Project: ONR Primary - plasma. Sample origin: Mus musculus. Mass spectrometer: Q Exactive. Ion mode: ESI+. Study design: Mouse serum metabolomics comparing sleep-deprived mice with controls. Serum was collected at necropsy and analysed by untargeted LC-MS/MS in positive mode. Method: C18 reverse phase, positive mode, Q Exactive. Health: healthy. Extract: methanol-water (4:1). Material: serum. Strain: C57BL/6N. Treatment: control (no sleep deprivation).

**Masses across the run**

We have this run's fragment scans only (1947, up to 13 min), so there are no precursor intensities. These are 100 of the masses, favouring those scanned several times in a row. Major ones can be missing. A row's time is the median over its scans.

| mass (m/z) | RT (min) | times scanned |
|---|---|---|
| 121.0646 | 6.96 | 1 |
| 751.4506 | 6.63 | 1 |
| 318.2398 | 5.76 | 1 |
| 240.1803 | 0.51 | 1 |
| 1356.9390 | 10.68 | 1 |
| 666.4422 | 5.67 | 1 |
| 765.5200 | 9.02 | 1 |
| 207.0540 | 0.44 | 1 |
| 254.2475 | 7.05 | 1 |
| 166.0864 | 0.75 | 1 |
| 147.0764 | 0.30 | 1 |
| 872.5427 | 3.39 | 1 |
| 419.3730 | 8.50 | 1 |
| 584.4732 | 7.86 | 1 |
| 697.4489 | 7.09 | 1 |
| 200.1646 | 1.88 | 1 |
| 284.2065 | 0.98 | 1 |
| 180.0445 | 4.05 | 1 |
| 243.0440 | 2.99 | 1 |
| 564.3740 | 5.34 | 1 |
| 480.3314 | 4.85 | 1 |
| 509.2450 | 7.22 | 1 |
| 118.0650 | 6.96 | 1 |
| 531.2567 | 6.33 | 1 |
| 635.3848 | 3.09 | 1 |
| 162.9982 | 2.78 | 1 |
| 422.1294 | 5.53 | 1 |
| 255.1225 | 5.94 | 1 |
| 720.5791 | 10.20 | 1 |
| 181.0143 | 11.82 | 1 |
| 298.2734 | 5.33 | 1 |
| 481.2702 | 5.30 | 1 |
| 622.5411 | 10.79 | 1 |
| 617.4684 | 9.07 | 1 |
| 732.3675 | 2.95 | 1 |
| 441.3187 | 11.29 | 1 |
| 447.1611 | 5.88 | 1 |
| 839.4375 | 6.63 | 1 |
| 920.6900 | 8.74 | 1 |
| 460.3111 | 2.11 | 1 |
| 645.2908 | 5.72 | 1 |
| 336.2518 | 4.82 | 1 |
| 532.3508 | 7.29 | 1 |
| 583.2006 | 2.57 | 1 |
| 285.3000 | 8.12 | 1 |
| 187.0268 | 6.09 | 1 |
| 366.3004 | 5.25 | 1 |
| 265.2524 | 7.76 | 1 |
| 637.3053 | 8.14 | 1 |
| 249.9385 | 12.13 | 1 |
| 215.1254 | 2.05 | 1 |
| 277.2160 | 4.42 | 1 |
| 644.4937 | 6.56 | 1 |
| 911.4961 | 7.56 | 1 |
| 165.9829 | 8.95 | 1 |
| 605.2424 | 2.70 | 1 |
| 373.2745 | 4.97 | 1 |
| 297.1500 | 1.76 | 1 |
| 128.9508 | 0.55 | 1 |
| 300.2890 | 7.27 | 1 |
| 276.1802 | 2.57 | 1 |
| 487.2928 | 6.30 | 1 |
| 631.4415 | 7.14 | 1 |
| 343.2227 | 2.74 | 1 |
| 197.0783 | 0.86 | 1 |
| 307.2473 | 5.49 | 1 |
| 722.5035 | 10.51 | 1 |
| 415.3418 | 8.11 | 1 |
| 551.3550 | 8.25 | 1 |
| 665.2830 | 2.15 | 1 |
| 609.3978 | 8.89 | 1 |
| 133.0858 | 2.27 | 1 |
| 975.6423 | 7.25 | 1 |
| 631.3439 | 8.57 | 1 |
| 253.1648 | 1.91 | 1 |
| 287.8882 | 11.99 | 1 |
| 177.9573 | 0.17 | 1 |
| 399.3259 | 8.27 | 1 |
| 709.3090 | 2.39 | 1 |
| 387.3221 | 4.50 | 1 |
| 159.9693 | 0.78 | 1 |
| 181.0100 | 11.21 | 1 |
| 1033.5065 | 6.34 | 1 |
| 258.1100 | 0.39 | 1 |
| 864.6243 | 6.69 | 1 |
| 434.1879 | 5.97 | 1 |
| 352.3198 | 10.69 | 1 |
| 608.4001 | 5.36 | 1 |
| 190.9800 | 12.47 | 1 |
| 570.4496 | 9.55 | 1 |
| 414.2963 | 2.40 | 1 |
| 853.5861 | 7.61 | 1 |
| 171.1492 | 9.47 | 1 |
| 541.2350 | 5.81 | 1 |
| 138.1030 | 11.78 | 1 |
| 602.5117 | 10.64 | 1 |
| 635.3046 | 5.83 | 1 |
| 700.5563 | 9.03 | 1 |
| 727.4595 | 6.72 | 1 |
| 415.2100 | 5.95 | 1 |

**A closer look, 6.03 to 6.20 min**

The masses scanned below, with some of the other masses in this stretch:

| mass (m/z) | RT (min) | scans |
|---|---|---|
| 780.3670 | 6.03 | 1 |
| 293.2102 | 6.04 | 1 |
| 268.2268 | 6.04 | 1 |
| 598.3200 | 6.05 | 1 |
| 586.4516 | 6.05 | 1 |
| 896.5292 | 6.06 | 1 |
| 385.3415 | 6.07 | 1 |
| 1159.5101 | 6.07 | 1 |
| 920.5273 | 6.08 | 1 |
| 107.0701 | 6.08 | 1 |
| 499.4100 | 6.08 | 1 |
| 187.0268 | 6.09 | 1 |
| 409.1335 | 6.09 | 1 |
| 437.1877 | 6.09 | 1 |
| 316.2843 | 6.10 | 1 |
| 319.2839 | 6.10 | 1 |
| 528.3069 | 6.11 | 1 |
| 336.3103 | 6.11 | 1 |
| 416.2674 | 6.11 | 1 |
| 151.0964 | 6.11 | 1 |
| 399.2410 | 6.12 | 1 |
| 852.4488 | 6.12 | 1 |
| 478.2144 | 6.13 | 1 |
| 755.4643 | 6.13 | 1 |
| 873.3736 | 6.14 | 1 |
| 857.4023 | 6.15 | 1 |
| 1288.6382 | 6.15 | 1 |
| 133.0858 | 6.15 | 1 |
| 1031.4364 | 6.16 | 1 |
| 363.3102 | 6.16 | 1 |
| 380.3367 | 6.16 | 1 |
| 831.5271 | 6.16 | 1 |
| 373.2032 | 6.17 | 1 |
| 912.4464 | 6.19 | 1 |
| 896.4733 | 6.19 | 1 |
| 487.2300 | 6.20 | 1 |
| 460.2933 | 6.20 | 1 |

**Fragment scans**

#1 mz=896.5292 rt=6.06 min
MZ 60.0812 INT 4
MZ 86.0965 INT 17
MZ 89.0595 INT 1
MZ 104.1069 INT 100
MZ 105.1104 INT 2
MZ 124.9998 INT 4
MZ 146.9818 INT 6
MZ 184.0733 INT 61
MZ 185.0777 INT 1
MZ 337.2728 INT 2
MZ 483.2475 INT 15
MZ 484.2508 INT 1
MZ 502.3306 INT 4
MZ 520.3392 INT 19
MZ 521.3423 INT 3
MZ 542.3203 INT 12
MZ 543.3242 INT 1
By mass alone: 104.1069 C5H14NO+, 86.0965 C5H12N+. Possible markers: 104.1069 (choline).

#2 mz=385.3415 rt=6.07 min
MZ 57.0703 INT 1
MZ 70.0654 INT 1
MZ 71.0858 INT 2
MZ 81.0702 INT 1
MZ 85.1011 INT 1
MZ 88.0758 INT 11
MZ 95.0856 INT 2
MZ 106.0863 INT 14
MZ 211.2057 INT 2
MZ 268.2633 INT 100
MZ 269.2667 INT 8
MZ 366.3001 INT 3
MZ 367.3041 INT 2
Tentatively CCCCCCCCCCCCCC(=O)NCCC[N+](C)(C)CC(=O)OC or a related isomer (C22H45N2O3, [M]+). Class: Carboxylic acids and derivatives.
Peak formulas, by exact mass: 268.2633 C17H34NO+; 106.0863 C4H12NO2+; 88.0758 C4H10NO+

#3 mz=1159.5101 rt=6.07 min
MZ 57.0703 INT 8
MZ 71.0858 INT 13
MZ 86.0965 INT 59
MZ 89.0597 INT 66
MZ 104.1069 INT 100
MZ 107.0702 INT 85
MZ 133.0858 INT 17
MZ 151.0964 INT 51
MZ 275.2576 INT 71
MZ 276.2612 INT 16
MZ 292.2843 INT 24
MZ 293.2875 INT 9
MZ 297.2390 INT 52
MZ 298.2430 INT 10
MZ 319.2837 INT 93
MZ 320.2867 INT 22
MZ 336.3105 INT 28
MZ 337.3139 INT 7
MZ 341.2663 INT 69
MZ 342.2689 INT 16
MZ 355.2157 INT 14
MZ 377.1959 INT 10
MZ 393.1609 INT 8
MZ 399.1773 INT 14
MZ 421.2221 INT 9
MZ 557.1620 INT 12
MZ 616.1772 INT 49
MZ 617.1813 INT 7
By mass alone: 107.0702 C4H11O3+, 104.1069 C5H14NO+, 89.0597 C4H9O2+, 86.0965 C5H12N+, 71.0858 C5H11+, 57.0703 C4H9+. Possible markers: 104.1069 (choline), 89.0597 (polyethylene glycol unit), 86.0965 (leucine or isoleucine immonium).

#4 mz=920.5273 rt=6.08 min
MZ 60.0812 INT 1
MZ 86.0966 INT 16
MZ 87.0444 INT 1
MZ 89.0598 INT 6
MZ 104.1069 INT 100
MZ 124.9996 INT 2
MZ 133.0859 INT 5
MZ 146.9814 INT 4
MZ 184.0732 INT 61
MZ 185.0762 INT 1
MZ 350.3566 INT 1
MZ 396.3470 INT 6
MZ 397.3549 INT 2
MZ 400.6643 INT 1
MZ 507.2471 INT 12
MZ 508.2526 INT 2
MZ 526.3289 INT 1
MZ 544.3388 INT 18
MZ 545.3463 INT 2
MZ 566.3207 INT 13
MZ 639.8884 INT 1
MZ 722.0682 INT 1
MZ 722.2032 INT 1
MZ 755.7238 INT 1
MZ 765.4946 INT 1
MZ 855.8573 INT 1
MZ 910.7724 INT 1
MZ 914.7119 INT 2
By mass alone: 104.1069 C5H14NO+, 89.0598 C4H9O2+, 86.0966 C5H12N+. Possible markers: 104.1069 (choline).

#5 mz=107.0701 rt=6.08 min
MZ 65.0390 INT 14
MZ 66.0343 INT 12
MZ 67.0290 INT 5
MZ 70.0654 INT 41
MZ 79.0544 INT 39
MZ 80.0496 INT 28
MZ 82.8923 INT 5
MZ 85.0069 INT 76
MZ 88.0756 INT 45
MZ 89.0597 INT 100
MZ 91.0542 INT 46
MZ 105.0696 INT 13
Losses from the precursor: H2O to 89.0597. By mass alone: 89.0597 C4H9O2+, 70.0654 C4H8N+. Possible markers: 89.0597 (polyethylene glycol unit), 70.0654 (proline immonium).

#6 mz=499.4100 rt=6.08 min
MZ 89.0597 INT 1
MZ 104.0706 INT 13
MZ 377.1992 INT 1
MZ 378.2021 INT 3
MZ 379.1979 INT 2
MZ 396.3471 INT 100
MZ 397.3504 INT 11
By mass alone: 104.0706 C4H10NO2+. Formula candidates: C28H55N2O5+ 0.44.

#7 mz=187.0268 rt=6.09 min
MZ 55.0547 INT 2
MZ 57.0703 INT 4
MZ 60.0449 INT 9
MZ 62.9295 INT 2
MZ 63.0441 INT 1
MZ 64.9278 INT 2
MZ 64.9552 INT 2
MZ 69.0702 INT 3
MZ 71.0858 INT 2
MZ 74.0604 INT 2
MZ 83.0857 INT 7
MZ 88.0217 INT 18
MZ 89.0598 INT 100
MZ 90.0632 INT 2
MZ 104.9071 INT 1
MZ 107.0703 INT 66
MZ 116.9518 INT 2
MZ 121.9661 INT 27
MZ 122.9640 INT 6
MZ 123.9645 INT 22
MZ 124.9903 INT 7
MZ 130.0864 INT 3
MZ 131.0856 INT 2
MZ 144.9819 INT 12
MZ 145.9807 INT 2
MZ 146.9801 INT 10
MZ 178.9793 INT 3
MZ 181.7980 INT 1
Tentative composition C4H11O6S+.
Peak formulas, by exact mass: 124.9903 C2H5O4S+ loss of C2H6O2; 107.0703 C4H11O3+ loss of SO3; 89.0598 C4H9O2+ loss of H2O4S

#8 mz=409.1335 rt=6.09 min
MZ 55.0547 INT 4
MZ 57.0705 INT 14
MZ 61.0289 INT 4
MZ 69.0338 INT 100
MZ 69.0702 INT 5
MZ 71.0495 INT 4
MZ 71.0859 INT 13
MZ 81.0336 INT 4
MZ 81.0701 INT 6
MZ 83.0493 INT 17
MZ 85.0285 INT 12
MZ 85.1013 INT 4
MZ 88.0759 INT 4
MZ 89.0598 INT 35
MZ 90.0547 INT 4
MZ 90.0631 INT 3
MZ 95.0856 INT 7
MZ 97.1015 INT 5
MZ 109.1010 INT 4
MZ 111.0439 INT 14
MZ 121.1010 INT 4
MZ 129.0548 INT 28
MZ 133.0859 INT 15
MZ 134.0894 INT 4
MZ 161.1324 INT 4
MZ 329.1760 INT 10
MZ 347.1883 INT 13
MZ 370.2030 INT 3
The ion is best explained as C16H25O12+.
Peak formulas, by exact mass: 129.0548 C6H9O3+; 111.0439 C6H7O2+; 97.1015 C7H13+; 95.0856 C7H11+; 89.0598 C4H9O2+; 85.1013 C6H13+; 85.0285 C4H5O2+; 83.0493 C5H7O+; 81.0701 C6H9+; 81.0336 C5H5O+; 71.0859 C5H11+; 69.0702 C5H9+; 69.0338 C4H5O+; 61.0289 C2H5O2+; 57.0705 C4H9+; 55.0547 C4H7+

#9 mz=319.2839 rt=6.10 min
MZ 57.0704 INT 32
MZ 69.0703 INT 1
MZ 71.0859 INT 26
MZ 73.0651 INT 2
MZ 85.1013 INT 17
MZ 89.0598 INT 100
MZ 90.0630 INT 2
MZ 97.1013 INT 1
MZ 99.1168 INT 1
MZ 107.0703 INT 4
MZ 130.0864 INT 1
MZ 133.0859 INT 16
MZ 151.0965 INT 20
Ion formula C18H39O4+; adduct and structure open.
Peak formulas, by exact mass: 151.0965 C6H15O4+; 107.0703 C4H11O3+; 85.1013 C6H13+; 71.0859 C5H11+; 57.0704 C4H9+

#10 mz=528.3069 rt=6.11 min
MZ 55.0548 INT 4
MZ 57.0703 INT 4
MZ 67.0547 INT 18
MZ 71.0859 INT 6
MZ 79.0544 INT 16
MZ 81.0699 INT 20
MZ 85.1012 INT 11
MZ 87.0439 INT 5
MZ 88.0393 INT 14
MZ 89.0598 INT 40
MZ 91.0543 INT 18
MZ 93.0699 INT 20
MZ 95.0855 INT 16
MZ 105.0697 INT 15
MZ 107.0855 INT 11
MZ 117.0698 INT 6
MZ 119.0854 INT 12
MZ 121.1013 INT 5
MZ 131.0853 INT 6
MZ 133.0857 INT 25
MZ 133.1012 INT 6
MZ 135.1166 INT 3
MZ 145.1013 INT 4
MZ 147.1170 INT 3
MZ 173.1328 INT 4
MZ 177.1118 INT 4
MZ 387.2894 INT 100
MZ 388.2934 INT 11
Level 3: LPE 22:5 | C27H46NO7P | [M+H]+.
Peak formulas, by exact mass: 387.2894 C25H39O3+; 173.1328 C13H17+; 131.0853 C10H11+; 121.1013 C9H13+; 119.0854 C9H11+; 117.0698 C9H9+; 107.0855 C8H11+; 105.0697 C8H9+; 95.0855 C7H11+; 93.0699 C7H9+; 91.0543 C7H7+; 88.0393 C3H6NO2+; 87.0439 C4H7O2+; 85.1012 C6H13+; 81.0699 C6H9+; 79.0544 C6H7+; 71.0859 C5H11+; 67.0547 C5H7+; 57.0703 C4H9+

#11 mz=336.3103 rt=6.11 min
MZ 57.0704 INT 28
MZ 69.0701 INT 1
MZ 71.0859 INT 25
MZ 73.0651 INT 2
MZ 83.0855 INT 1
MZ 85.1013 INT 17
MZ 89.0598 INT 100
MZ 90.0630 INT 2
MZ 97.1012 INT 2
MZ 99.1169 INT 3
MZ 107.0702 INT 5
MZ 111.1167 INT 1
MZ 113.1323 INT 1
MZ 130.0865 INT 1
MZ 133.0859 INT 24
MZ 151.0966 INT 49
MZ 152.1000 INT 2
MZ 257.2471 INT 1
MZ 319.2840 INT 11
Tentatively Triethylene Glycol Monododecyl Ether, CCCCCCCCCCCCOCCOCCOCCO or a related isomer (C18H38O4, [M+NH4]+).
Peak formulas, by exact mass: 319.2840 C18H39O4+ loss of NH3; 151.0966 C6H15O4+; 107.0702 C4H11O3+; 85.1013 C6H13+; 71.0859 C5H11+; 57.0704 C4H9+

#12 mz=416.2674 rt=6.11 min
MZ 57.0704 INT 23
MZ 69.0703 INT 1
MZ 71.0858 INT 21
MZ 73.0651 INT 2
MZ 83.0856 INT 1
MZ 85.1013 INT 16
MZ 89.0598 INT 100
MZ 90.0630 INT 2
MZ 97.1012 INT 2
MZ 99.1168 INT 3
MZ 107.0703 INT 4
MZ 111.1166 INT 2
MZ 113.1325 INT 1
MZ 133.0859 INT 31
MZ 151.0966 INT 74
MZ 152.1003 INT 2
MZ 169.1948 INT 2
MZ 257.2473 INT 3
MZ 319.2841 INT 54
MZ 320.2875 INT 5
Tentatively 2-[2-(2-dodecoxyethoxy)ethoxy]ethyl hydrogen sulfate, CCCCCCCCCCCCOCCOCCOCCOS(=O)(=O)O or a related isomer (C18H38O7S, [M+NH4]+).
Peak formulas, by exact mass: 319.2841 C18H39O4+ loss of H3NO3S; 151.0966 C6H15O4+; 107.0703 C4H11O3+; 89.0598 C4H9O2+; 85.1013 C6H13+; 71.0858 C5H11+; 57.0704 C4H9+

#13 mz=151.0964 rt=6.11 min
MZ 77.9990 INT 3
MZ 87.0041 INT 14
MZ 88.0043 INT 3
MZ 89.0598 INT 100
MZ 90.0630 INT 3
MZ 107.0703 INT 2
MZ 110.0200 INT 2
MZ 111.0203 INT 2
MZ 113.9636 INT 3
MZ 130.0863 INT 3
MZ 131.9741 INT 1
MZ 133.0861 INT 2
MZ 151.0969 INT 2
[M+H]+ of C6H14O4, probably Triethylene glycol, OCCOCCOCCO.
Structure candidates for C6H14O4 [M+H]+, most likely first: 79% Triethylene glycol, OCCOCCOCCO; 21% something else
Peak formulas, by exact mass: 151.0969 C6H15O4+ (precursor); 89.0598 C4H9O2+ loss of C2H6O2

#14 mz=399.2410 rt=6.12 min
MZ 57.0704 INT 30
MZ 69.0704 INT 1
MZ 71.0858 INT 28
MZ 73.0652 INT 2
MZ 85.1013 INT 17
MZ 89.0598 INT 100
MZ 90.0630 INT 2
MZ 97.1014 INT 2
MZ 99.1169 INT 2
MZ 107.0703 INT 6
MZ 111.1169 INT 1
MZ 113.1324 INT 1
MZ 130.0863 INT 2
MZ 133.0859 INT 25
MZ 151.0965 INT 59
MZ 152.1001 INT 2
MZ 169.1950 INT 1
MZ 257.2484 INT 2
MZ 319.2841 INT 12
Comes out with scan 12, and the two masses fit one molecule, C18H38O7S, as [M+NH4]+ there and [M+H]+ here. Tentatively 2-[2-(2-dodecoxyethoxy)ethoxy]ethyl hydrogen sulfate, CCCCCCCCCCCCOCCOCCOCCOS(=O)(=O)O or a related isomer (C18H38O7S, [M+H]+). Class: Organic sulfuric acids and derivatives.
Peak formulas, by exact mass: 319.2841 C18H39O4+ loss of SO3; 151.0965 C6H15O4+; 107.0703 C4H11O3+; 89.0598 C4H9O2+; 85.1013 C6H13+; 71.0858 C5H11+; 57.0704 C4H9+

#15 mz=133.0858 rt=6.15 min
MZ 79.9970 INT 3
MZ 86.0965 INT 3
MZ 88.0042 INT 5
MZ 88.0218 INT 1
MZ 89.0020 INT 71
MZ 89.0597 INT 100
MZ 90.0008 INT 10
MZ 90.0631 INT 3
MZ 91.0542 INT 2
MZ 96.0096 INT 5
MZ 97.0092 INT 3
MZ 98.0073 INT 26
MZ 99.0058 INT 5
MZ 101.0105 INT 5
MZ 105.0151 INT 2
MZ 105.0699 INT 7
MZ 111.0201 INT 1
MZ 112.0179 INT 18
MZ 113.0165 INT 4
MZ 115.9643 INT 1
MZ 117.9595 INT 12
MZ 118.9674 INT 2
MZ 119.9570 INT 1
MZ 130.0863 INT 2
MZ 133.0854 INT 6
Ion formula C6H13O3+; adduct and structure open. This ion alone may not settle the call. Some main peaks are unassigned, so the spectrum may be mixed.

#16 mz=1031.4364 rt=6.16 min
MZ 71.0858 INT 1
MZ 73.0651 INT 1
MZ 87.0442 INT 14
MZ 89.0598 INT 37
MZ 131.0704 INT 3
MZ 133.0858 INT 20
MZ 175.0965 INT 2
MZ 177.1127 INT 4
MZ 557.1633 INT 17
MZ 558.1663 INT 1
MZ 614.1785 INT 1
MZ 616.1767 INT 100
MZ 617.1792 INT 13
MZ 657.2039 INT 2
By mass alone: 89.0598 C4H9O2+, 87.0442 C4H7O2+. Possible markers: 89.0598 (polyethylene glycol unit).

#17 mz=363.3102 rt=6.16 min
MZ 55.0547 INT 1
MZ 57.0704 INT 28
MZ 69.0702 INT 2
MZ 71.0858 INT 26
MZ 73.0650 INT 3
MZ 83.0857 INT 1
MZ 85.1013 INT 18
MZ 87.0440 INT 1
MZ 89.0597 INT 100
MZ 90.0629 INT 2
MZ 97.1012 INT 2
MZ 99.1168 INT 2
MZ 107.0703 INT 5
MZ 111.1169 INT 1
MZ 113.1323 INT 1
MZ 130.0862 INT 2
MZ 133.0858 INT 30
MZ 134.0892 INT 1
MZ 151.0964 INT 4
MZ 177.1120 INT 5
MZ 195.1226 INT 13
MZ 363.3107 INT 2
Level 2: 3,6,9,12-Tetraoxatetracosan-1-ol | C20H42O5 | [M+H]+ | C(CCCCCCCC)CCCOCCOCCOCCOCCO The spectrum does not place double bonds or branches.
Peak formulas, by exact mass: 363.3107 C20H43O5+ (precursor); 195.1226 C8H19O5+; 151.0964 C6H15O4+; 113.1323 C8H17+; 111.1169 C8H15+; 107.0703 C4H11O3+; 99.1168 C7H15+; 97.1012 C7H13+; 87.0440 C4H7O2+; 85.1013 C6H13+; 83.0857 C6H11+; 73.0650 C4H9O+; 71.0858 C5H11+; 69.0702 C5H9+; 57.0704 C4H9+; 55.0547 C4H7+

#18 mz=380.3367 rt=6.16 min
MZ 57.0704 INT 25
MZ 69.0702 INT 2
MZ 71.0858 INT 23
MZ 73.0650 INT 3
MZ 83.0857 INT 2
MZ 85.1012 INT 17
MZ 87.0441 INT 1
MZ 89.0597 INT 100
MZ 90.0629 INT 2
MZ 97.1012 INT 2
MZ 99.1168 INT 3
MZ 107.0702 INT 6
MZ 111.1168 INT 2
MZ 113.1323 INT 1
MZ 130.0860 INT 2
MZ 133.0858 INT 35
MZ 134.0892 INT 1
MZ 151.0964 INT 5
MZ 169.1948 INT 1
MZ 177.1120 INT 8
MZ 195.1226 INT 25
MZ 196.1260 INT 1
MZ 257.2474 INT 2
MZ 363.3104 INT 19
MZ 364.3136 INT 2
Appears at about the same time as scan 17, and together they fit one molecule, C20H42O5, as [M+H]+ there and [M+NH4]+ here. 3,6,9,12-Tetraoxatetracosan-1-ol, CCCCCCCCCCCCOCCOCCOCCOCCO or a close isomer (C20H42O5, [M+NH4]+). Class: Organooxygen compounds.
Structure candidates for C20H42O5 [M+NH4]+, most likely first: 40% 3,6,9,12-Tetraoxatetracosan-1-ol, CCCCCCCCCCCCOCCOCCOCCOCCO; 5% 2-[2-[2-[2-(5-methylundecoxy)ethoxy]ethoxy]ethoxy]ethanol, CCCCCCC(C)CCCCOCCOCCOCCOCCO; 55% something else
Peak formulas, by exact mass: 363.3104 C20H43O5+ loss of NH3; 195.1226 C8H19O5+; 151.0964 C6H15O4+; 107.0702 C4H11O3+; 85.1012 C6H13+; 71.0858 C5H11+; 57.0704 C4H9+

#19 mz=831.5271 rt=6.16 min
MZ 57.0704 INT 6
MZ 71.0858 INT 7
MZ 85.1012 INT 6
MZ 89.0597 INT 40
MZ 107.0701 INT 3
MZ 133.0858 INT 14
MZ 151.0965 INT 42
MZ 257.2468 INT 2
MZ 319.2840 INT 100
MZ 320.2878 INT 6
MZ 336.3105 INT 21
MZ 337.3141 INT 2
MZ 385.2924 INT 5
By mass alone: 151.0965 C6H15O4+, 89.0597 C4H9O2+, 85.1012 C6H13+, 71.0858 C5H11+, 57.0704 C4H9+. Possible markers: 89.0597 (polyethylene glycol unit).

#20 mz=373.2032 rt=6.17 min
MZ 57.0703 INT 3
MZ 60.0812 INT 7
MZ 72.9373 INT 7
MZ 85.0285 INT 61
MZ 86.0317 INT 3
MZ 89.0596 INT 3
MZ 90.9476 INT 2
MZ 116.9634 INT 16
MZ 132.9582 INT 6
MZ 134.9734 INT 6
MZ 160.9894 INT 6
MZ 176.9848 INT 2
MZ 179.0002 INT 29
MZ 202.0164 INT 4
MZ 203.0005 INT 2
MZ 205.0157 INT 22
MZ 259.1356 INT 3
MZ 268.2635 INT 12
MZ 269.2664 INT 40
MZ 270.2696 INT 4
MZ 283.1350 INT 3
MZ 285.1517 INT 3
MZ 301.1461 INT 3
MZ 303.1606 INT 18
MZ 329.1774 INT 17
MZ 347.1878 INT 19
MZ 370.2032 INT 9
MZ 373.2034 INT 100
By mass alone: 85.0285 C4H5O2+, 60.0812 C3H10N+. Possible markers: 85.0285 (the acylcarnitine marker).

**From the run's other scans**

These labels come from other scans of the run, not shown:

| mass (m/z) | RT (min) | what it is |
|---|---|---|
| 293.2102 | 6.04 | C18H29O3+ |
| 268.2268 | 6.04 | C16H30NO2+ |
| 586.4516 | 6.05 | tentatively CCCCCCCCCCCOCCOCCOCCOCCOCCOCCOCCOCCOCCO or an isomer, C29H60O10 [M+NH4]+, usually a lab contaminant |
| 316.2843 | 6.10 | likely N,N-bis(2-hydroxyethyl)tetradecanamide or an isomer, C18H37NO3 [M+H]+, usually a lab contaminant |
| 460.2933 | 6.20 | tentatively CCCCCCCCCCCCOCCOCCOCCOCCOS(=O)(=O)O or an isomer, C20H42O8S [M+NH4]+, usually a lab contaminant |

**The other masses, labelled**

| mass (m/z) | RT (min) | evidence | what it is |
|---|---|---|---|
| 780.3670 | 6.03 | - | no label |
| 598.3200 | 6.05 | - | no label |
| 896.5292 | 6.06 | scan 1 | no label |
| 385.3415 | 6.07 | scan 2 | tentatively CCCCCCCCCCCCCC(=O)NCCC[N+](C)(C)CC(=O)OC or an isomer, C22H45N2O3 [M]+ |
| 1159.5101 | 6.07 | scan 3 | no label |
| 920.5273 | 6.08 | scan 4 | no label |
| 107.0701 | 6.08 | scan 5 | no label |
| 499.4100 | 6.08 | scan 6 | no label |
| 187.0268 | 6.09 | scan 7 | tentatively C4H11O6S+ |
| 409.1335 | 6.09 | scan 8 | C16H25O12+ |
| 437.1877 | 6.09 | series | likely a PEG-type polymer or detergent, one of a series with steps of C2H4O |
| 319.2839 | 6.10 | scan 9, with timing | probably [M+H]+ of the molecule that gives 336.3103 (tentatively Triethylene Glycol Monododecyl Ether or an isomer), usually a lab contaminant |
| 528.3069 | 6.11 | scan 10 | LPE 22:5, C27H46NO7P [M+H]+ |
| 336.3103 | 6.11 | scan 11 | tentatively Triethylene Glycol Monododecyl Ether or an isomer, C18H38O4 [M+NH4]+, usually a lab contaminant |
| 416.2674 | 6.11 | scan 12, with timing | probably [M+NH4]+ of the molecule that gives 399.2410 (C18H38O7S), usually a lab contaminant |
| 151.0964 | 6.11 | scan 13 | likely Triethylene glycol, C6H14O4 [M+H]+, usually a lab contaminant |
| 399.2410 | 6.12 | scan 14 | tentatively 2-[2-(2-dodecoxyethoxy)ethoxy]ethyl hydrogen sulfate or an isomer, C18H38O7S [M+H]+, usually a lab contaminant |
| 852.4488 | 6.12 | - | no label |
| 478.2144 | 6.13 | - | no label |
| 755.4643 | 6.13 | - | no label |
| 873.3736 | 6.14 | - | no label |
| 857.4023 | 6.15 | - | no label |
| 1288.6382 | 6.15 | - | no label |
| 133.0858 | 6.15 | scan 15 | probably C6H13O3+ (the spectrum may be mixed) |
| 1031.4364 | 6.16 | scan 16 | no label |
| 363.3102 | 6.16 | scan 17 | putatively 3,6,9,12-Tetraoxatetracosan-1-ol or an isomer, C20H42O5 [M+H]+, usually a lab contaminant |
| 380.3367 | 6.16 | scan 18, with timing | probably [M+NH4]+ of the molecule that gives 363.3102 (putatively 3,6,9,12-Tetraoxatetracosan-1-ol or an isomer), usually a lab contaminant |
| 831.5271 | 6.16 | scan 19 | no label |
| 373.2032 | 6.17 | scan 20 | no label |
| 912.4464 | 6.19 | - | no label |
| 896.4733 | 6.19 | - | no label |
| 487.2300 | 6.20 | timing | probably [M+2Na-H]+ of the molecule that gives 460.2933 (tentatively CCCCCCCCCCCCOCCOCCOCCOCCOS(=O)(=O)O or an isomer), usually a lab contaminant |

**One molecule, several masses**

- At 6.11 min, 2 masses probably come from one molecule, tentatively Triethylene Glycol Monododecyl Ether or an isomer (C18H38O4), usually a lab contaminant: 336.3103 [M+NH4]+ and 319.2839 [M+H]+.
- At 6.12 min, 2 masses probably come from one molecule, tentatively 2-[2-(2-dodecoxyethoxy)ethoxy]ethyl hydrogen sulfate or an isomer (C18H38O7S), usually a lab contaminant: 399.2410 [M+H]+ and 416.2674 [M+NH4]+.
- At 6.16 min, 2 masses probably come from one molecule, putatively 3,6,9,12-Tetraoxatetracosan-1-ol or an isomer (C20H42O5), usually a lab contaminant: 363.3102 [M+H]+ and 380.3367 [M+NH4]+.
- At 6.20 min, 2 masses probably come from one molecule, tentatively CCCCCCCCCCCCOCCOCCOCCOCCOS(=O)(=O)O or an isomer (C20H42O8S), usually a lab contaminant: 460.2933 [M+NH4]+ and 487.2300 [M+2Na-H]+.